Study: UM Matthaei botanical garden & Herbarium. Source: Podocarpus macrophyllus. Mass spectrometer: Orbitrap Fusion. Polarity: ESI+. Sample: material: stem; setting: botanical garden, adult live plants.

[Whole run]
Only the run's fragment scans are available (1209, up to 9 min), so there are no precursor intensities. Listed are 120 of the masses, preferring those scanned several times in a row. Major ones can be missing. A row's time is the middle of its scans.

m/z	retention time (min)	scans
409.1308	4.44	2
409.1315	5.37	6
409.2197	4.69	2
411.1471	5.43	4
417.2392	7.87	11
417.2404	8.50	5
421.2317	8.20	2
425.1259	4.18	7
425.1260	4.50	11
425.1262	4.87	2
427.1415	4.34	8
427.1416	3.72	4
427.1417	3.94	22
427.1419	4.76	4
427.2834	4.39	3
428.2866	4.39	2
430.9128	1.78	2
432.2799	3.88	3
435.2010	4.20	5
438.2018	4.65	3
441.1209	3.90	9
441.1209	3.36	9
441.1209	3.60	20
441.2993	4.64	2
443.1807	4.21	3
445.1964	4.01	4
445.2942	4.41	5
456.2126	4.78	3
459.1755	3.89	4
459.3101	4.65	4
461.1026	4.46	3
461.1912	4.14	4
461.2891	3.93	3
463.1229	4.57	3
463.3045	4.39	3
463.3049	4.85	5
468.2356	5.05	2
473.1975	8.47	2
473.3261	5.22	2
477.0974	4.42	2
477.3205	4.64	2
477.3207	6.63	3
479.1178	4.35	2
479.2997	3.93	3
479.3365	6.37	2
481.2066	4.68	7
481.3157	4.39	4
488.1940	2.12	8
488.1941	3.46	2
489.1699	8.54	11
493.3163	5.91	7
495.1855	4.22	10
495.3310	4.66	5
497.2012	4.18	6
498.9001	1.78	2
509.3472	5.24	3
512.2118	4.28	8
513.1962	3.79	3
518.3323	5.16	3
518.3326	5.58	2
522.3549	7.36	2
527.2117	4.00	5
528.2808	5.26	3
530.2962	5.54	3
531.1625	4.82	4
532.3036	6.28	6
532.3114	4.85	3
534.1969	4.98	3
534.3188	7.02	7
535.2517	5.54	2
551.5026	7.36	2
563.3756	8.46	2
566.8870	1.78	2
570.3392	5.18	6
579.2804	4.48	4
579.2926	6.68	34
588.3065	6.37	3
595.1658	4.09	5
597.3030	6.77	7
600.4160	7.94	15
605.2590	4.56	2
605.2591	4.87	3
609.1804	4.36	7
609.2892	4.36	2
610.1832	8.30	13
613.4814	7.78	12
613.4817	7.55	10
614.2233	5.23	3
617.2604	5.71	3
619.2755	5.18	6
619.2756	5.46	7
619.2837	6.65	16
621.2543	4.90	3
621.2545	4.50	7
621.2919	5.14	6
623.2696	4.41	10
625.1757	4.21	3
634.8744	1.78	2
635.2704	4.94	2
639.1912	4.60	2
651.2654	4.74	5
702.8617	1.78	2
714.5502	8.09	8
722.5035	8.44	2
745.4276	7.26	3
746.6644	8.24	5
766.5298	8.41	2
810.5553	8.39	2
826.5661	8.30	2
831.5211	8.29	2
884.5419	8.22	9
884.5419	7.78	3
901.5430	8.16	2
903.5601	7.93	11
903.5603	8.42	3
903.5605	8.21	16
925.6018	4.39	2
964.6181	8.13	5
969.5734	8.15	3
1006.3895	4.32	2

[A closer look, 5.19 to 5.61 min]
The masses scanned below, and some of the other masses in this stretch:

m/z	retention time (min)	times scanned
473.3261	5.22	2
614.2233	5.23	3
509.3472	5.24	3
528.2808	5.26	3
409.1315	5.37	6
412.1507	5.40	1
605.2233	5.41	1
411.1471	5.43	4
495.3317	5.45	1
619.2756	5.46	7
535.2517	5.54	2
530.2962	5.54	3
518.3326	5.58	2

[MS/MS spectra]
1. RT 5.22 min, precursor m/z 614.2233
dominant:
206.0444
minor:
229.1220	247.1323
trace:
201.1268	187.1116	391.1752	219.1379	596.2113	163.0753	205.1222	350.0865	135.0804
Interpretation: Formula candidates: C31H36NO12+, score 0.77. Top candidate: [M+H]+ of C31H35NO12. If C31H36NO12+: assigned ions: 596.2113 C31H34NO11+, 391.1752 C21H27O7+, 350.0865 C16H16NO8+, 247.1323 C15H19O3+, 229.1220 C15H17O2+, 219.1379 C14H19O2+, 206.0444 C10H8NO4+, 205.1222 C13H17O2+, 201.1268 C14H17O+, 187.1116 C13H15O+, 163.0753 C10H11O2+, 135.0804 C9H11O+. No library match.

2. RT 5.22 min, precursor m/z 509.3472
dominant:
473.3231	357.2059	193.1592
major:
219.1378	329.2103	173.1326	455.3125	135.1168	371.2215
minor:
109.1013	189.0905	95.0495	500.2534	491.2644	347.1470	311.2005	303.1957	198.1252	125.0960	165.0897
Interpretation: Likely formula C29H48O7 ([M+H]+, ion C29H49O7+).

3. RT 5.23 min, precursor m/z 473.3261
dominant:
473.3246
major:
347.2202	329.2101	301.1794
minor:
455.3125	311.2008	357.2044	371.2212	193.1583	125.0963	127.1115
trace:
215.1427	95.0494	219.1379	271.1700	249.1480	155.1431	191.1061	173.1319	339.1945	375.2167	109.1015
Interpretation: Comes out with scan 2, and together they fit one molecule, C29H48O7, as [M+H]+ there and [M+H-2H2O]+ here. The ion is then C29H45O5+.
Peak assignments:
- 95.0494 C6H7O+
- 109.1015 C8H13+
- 125.0963 C8H13O+
- 127.1115 C8H15O+
- 155.1431 C10H19O+
- 173.1319 C13H17+
- 191.1061 C12H15O2+
- 193.1583 C13H21O+
- 215.1427 C15H19O+
- 219.1379 C14H19O2+
- 249.1480 C15H21O3+
- 271.1700 C18H23O2+
- 301.1794 C19H25O3+
- 311.2008 C21H27O2+
- 371.2212 C23H31O4+
- 375.2167 C22H31O5+ (loss of C7H14)
- 473.3246 C29H45O5+ precursor

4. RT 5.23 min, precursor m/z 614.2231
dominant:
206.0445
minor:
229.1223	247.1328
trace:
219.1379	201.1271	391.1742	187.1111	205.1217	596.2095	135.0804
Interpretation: Formula candidates: C31H36NO12+, score 0.80. Top candidate: [M+H]+ of C31H35NO12. If C31H36NO12+: fragments: 391.1742 C21H27O7+, 247.1328 C15H19O3+, 229.1223 C15H17O2+, 219.1379 C14H19O2+, 206.0445 C10H8NO4+, 205.1217 C13H17O2+, 201.1271 C14H17O+, 187.1111 C13H15O+, 135.0804 C9H11O+. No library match.

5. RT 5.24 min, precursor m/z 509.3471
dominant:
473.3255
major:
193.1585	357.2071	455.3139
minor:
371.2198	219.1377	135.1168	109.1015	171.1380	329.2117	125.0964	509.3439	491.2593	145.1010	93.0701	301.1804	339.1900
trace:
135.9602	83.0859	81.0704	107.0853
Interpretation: Likely formula C29H48O7 ([M+H]+, ion C29H49O7+).
Peak assignments:
- 81.0704 C6H9+
- 83.0859 C6H11+
- 93.0701 C7H9+
- 107.0853 C8H11+
- 109.1015 C8H13+
- 125.0964 C8H13O+
- 135.1168 C10H15+
- 145.1010 C11H13+
- 171.1380 C10H19O2+
- 193.1585 C13H21O+
- 219.1377 C14H19O2+
- 473.3255 C29H45O5+ (loss of 2 H2O)
- 509.3439 C29H49O7+ precursor
Chance of each structure for C29H48O7 [M+H]+:
- Rapisterone C, CCC(CC(O)C(C)(O)C1CCC2(O)C3=CC(=O)C4CC(O)C(O)CC4(C)C3CCC12C)C(C)(C)O, p=0.42
- CCC(=O)C(CC)C1OC2(C=CC(O)C3(CCC(C)(C4CCC(O)(CC)C(C)O4)O3)O2)C(C)CC1C, p=0.05
- CCC(CC(C)(C)O)C(O)C(C)(O)C1CCC2(O)C3=CC(=O)C4CC(O)C(O)CC4(C)C3CCC12C, p=0.04
- none of these, p=0.49

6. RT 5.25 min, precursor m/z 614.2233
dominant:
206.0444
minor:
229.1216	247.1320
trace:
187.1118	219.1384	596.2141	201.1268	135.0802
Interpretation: Ion formula probably C28H38NO14+. What was isolated is the M+2 isotope of that ion.

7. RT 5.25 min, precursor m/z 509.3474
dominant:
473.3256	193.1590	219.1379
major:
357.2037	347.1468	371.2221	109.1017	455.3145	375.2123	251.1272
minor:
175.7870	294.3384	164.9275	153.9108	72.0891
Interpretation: Ion formula probably C29H49O7+.
Peak assignments:
- 109.1017 C8H13+
- 193.1590 C13H21O+
- 219.1379 C14H19O2+
- 251.1272 C14H19O4+
- 455.3145 C29H43O4+ (loss of 3 H2O)
- 473.3256 C29H45O5+ (loss of 2 H2O)

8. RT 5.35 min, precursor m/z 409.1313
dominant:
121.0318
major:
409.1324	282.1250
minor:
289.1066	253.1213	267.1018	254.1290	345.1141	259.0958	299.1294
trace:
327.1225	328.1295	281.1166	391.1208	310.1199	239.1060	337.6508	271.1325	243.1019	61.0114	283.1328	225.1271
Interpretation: Likely formula C20H24O7S ([M+H]+, ion C20H25O7S+).
Peak assignments:
- 61.0114 C2H5S+
- 121.0318 C4H9O2S+
- 225.1271 C16H17O+
- 239.1060 C16H15O2+
- 243.1019 C15H15O3+
- 259.0958 C15H15O4+
- 267.1018 C17H15O3+
- 271.1325 C17H19O3+
- 281.1166 C18H17O3+
- 282.1250 C18H18O3+•
- 283.1328 C18H19O3+
- 289.1066 C16H17O5+
- 327.1225 C19H19O5+
- 391.1208 C20H23O6S+ (loss of H2O)
- 409.1324 C20H25O7S+ precursor
Chance of each structure for C20H24O7S [M+H]+:
- SR-Podolactone D, C[S+]([O-])CC(C)(O)C1OC(=O)C=C2C3(C)CC=CC4(C)C(=O)OC(C43)C3OC231, p=0.20
- none of these, p=0.80

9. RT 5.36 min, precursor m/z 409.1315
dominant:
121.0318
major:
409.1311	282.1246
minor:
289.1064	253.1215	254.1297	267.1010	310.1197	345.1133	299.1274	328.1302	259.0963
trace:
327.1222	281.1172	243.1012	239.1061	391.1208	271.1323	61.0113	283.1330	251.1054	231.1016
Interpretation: Likely formula C20H24O7S ([M+H]+, ion C20H25O7S+). Likely class: Naphthopyrans.
Peak assignments:
- 61.0113 C2H5S+
- 121.0318 C4H9O2S+
- 231.1016 C14H15O3+
- 239.1061 C16H15O2+
- 243.1012 C15H15O3+
- 254.1297 C17H18O2+•
- 259.0963 C15H15O4+
- 267.1010 C17H15O3+
- 271.1323 C17H19O3+
- 281.1172 C18H17O3+
- 282.1246 C18H18O3+•
- 283.1330 C18H19O3+
- 289.1064 C16H17O5+
- 299.1274 C18H19O4+
- 310.1197 C19H18O4+•
- 327.1222 C19H19O5+
- 328.1302 C19H20O5+•
- 391.1208 C20H23O6S+ (loss of H2O)
- 409.1311 C20H25O7S+ precursor
Chance of each structure for C20H24O7S [M+H]+:
- SR-Podolactone D, C[S+]([O-])CC(C)(O)C1OC(=O)C=C2C3(C)CC=CC4(C)C(=O)OC(C43)C3OC231, p=0.20
- none of these, p=0.80

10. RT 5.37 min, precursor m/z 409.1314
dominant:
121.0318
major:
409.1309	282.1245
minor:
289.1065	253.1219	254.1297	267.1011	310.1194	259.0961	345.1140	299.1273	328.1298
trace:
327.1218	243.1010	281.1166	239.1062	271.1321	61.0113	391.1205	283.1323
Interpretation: Likely formula C20H24O7S ([M+H]+, ion C20H25O7S+).
Peak assignments:
- 61.0113 C2H5S+
- 121.0318 C4H9O2S+
- 239.1062 C16H15O2+
- 243.1010 C15H15O3+
- 253.1219 C17H17O2+
- 254.1297 C17H18O2+•
- 259.0961 C15H15O4+
- 267.1011 C17H15O3+
- 271.1321 C17H19O3+
- 281.1166 C18H17O3+
- 282.1245 C18H18O3+•
- 283.1323 C18H19O3+
- 289.1065 C16H17O5+
- 299.1273 C18H19O4+
- 310.1194 C19H18O4+•
- 328.1298 C19H20O5+•
- 391.1205 C20H23O6S+ (loss of H2O)
- 409.1309 C20H25O7S+ precursor
Chance of each structure for C20H24O7S [M+H]+:
- SR-Podolactone D, C[S+]([O-])CC(C)(O)C1OC(=O)C=C2C3(C)CC=CC4(C)C(=O)OC(C43)C3OC231, p=0.20
- none of these, p=0.80

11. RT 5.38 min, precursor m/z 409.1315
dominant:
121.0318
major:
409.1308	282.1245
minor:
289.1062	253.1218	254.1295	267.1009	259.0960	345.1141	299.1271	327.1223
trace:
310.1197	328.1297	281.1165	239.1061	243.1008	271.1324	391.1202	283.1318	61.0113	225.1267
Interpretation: Likely formula C20H24O7S ([M+H]+, ion C20H25O7S+).
Peak assignments:
- 61.0113 C2H5S+
- 121.0318 C4H9O2S+
- 225.1267 C16H17O+
- 239.1061 C16H15O2+
- 243.1008 C15H15O3+
- 253.1218 C17H17O2+
- 254.1295 C17H18O2+•
- 259.0960 C15H15O4+
- 267.1009 C17H15O3+
- 271.1324 C17H19O3+
- 281.1165 C18H17O3+
- 282.1245 C18H18O3+•
- 299.1271 C18H19O4+
- 327.1223 C19H19O5+
- 391.1202 C20H23O6S+ (loss of H2O)
- 409.1308 C20H25O7S+ precursor
Chance of each structure for C20H24O7S [M+H]+:
- SR-Podolactone D, C[S+]([O-])CC(C)(O)C1OC(=O)C=C2C3(C)CC=CC4(C)C(=O)OC(C43)C3OC231, p=0.20
- none of these, p=0.80

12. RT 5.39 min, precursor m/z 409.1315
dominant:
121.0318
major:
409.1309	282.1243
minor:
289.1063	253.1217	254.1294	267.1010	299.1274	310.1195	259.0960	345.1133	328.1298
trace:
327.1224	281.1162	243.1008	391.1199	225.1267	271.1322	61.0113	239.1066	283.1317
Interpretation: Likely formula C20H24O7S ([M+H]+, ion C20H25O7S+). Likely class: Naphthopyrans.
Peak assignments:
- 61.0113 C2H5S+
- 121.0318 C4H9O2S+
- 225.1267 C16H17O+
- 239.1066 C16H15O2+
- 243.1008 C15H15O3+
- 253.1217 C17H17O2+
- 254.1294 C17H18O2+•
- 259.0960 C15H15O4+
- 267.1010 C17H15O3+
- 271.1322 C17H19O3+
- 282.1243 C18H18O3+•
- 289.1063 C16H17O5+
- 299.1274 C18H19O4+
- 310.1195 C19H18O4+•
- 327.1224 C19H19O5+
- 328.1298 C19H20O5+•
- 409.1309 C20H25O7S+ precursor
Chance of each structure for C20H24O7S [M+H]+:
- SR-Podolactone D, C[S+]([O-])CC(C)(O)C1OC(=O)C=C2C3(C)CC=CC4(C)C(=O)OC(C43)C3OC231, p=0.20
- none of these, p=0.80

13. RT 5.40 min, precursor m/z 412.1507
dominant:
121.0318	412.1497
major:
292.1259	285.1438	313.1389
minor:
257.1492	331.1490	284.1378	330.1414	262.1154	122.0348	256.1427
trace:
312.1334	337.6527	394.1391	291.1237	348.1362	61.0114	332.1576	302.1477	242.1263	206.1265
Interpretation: Ion formula probably C20H27O7S+. What was isolated is the M+1 isotope of that ion.

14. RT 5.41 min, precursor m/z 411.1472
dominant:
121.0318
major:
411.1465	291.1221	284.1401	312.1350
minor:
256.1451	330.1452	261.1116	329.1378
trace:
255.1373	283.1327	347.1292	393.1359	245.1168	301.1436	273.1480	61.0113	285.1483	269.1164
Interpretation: Likely formula C20H26O7S ([M+H]+, ion C20H27O7S+).
Peak assignments:
- 61.0113 C2H5S+
- 121.0318 C4H9O2S+
- 245.1168 C15H17O3+
- 255.1373 C17H19O2+
- 256.1451 C17H20O2+•
- 261.1116 C15H17O4+
- 273.1480 C17H21O3+
- 283.1327 C18H19O3+
- 284.1401 C18H20O3+•
- 285.1483 C18H21O3+
- 291.1221 C16H19O5+
- 301.1436 C18H21O4+
- 312.1350 C19H20O4+•
- 329.1378 C19H21O5+
- 393.1359 C20H25O6S+ (loss of H2O)
- 411.1465 C20H27O7S+ precursor
Chance of each structure for C20H26O7S [M+H]+:
- C[S+]([O-])CC(C)(O)C1OC(=O)C=C2C3(C)CCCC4(C)C(=O)OC(C43)C3OC231, p=0.47
- none of these, p=0.53

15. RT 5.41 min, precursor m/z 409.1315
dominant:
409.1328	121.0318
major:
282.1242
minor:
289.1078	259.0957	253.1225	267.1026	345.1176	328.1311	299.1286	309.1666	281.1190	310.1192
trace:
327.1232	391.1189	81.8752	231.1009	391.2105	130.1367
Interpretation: Likely formula C20H24O7S ([M+H]+, ion C20H25O7S+).
Peak assignments:
- 121.0318 C4H9O2S+
- 231.1009 C14H15O3+
- 253.1225 C17H17O2+
- 259.0957 C15H15O4+
- 267.1026 C17H15O3+
- 289.1078 C16H17O5+
- 299.1286 C18H19O4+
- 310.1192 C19H18O4+•
- 327.1232 C19H19O5+
- 328.1311 C19H20O5+•
- 409.1328 C20H25O7S+ precursor
Chance of each structure for C20H24O7S [M+H]+:
- SR-Podolactone D, C[S+]([O-])CC(C)(O)C1OC(=O)C=C2C3(C)CC=CC4(C)C(=O)OC(C43)C3OC231, p=0.19
- none of these, p=0.81

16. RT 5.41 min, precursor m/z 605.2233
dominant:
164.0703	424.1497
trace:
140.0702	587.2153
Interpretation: Composition C31H33N4O9+; not identified further.
Peak assignments:
- 140.0702 C7H10NO2+
- 164.0703 C9H10NO2+
- 424.1497 C22H22N3O6+
- 587.2153 C31H31N4O8+ (loss of H2O)

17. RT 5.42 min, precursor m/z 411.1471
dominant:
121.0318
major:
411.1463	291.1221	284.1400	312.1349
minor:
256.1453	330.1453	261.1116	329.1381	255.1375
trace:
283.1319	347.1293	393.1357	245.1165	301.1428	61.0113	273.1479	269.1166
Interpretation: Likely formula C20H26O7S ([M+H]+, ion C20H27O7S+).
Peak assignments:
- 61.0113 C2H5S+
- 121.0318 C4H9O2S+
- 245.1165 C15H17O3+
- 255.1375 C17H19O2+
- 256.1453 C17H20O2+•
- 261.1116 C15H17O4+
- 269.1166 C17H17O3+
- 273.1479 C17H21O3+
- 284.1400 C18H20O3+•
- 291.1221 C16H19O5+
- 301.1428 C18H21O4+
- 312.1349 C19H20O4+•
- 329.1381 C19H21O5+
- 393.1357 C20H25O6S+ (loss of H2O)
- 411.1463 C20H27O7S+ precursor
Chance of each structure for C20H26O7S [M+H]+:
- C[S+]([O-])CC(C)(O)C1OC(=O)C=C2C3(C)CCCC4(C)C(=O)OC(C43)C3OC231, p=0.47
- none of these, p=0.53

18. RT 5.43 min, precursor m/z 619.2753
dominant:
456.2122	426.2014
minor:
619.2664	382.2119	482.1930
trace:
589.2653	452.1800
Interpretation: Ion formula probably C33H39N4O8+. A better scan would help confirm this.
Peak assignments:
- 382.2119 C22H28N3O3+
- 426.2014 C23H28N3O5+
- 456.2122 C24H30N3O6+
- 482.1930 C25H28N3O7+
- 589.2653 C32H37N4O7+ (loss of CH2O)

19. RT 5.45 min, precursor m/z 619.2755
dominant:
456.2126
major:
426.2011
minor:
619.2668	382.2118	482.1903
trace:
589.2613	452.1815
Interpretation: Ion formula probably C33H39N4O8+. A better scan would help confirm this.
Peak assignments:
- 382.2118 C22H28N3O3+
- 426.2011 C20H30N2O8+•
- 452.1815 C24H26N3O6+
- 456.2126 C24H30N3O6+

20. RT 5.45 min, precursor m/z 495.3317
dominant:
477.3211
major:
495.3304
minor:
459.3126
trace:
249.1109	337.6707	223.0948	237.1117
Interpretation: Ion formula probably C28H47O7+.
Peak assignments:
- 237.1117 C13H17O4+
- 477.3211 C28H45O6+ (loss of H2O)
- 495.3304 C28H47O7+ precursor

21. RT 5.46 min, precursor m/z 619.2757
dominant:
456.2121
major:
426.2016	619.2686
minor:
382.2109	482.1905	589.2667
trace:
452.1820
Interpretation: Ion formula probably C33H39N4O8+. A better scan would help confirm this.
Peak assignments:
- 382.2109 C19H30N2O6+•
- 426.2016 C23H28N3O5+
- 452.1820 C24H26N3O6+
- 456.2121 C24H30N3O6+
- 589.2667 C32H37N4O7+ (loss of CH2O)

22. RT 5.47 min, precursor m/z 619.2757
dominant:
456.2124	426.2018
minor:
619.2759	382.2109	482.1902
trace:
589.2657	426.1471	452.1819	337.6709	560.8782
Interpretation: Ion formula probably C33H39N4O8+. A better scan would help confirm this.
Peak assignments:
- 382.2109 C19H30N2O6+•
- 426.2018 C23H28N3O5+
- 452.1819 C24H26N3O6+
- 456.2124 C24H30N3O6+
- 589.2657 C32H37N4O7+ (loss of CH2O)
- 619.2759 C33H39N4O8+ precursor

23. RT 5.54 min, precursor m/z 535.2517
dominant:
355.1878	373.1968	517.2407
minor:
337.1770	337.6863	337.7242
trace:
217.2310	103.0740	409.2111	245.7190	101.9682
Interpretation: Ion formula probably C26H40NaO10+. This ion alone may not settle the call.
Peak assignments:
- 337.1770 C20H26NaO3+
- 355.1878 C20H28NaO4+
- 517.2407 C26H38NaO9+ (loss of H2O)

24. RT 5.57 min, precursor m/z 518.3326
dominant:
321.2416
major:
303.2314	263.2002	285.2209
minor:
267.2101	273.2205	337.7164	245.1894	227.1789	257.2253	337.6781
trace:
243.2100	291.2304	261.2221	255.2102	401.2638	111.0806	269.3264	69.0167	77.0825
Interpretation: Ion formula probably C26H48NO9+. A better scan would help confirm this.
Peak assignments:
- 111.0806 C7H11O+
- 227.1789 C17H23+
- 243.2100 C18H27+
- 245.1894 C17H25O+
- 255.2102 C19H27+
- 261.2221 C18H29O+
- 263.2002 C17H27O2+
- 267.2101 C20H27+
- 321.2416 C20H33O3+

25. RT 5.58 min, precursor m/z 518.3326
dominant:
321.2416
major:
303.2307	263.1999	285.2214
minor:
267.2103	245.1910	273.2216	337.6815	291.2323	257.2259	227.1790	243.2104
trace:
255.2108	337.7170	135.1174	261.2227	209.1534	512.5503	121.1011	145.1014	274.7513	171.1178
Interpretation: Ion formula probably C26H48NO9+. A better scan would help confirm this.

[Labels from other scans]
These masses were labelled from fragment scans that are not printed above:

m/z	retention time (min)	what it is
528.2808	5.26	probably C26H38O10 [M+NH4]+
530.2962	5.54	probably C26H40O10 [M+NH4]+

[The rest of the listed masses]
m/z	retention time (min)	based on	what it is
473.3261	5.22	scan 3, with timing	probably [M+H-2H2O]+ of the molecule that gives 509.3472 (C29H48O7)
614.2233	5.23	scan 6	perhaps an isotope peak of C28H38NO14+
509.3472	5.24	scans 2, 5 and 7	probably C29H48O7 [M+H]+
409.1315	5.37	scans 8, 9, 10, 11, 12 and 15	probably C20H24O7S [M+H]+
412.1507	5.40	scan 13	perhaps an isotope peak of C20H27O7S+
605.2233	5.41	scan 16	C31H33N4O9+
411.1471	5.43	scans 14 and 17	probably C20H26O7S [M+H]+
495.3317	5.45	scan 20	tentatively C28H47O7+
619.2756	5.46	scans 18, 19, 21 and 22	tentatively C33H39N4O8+
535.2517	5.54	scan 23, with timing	probably [M+Na]+ of the molecule that gives 530.2962 (C26H40O10)
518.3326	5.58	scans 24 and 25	tentatively C26H48NO9+

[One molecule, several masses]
- At 5.24 min, 2 masses probably come from one molecule, C29H48O7: 509.3472 [M+H]+ and 473.3261 [M+H-2H2O]+.
- At 5.54 min, 2 masses probably come from one molecule, C26H40O10: 530.2962 [M+NH4]+ and 535.2517 [M+Na]+.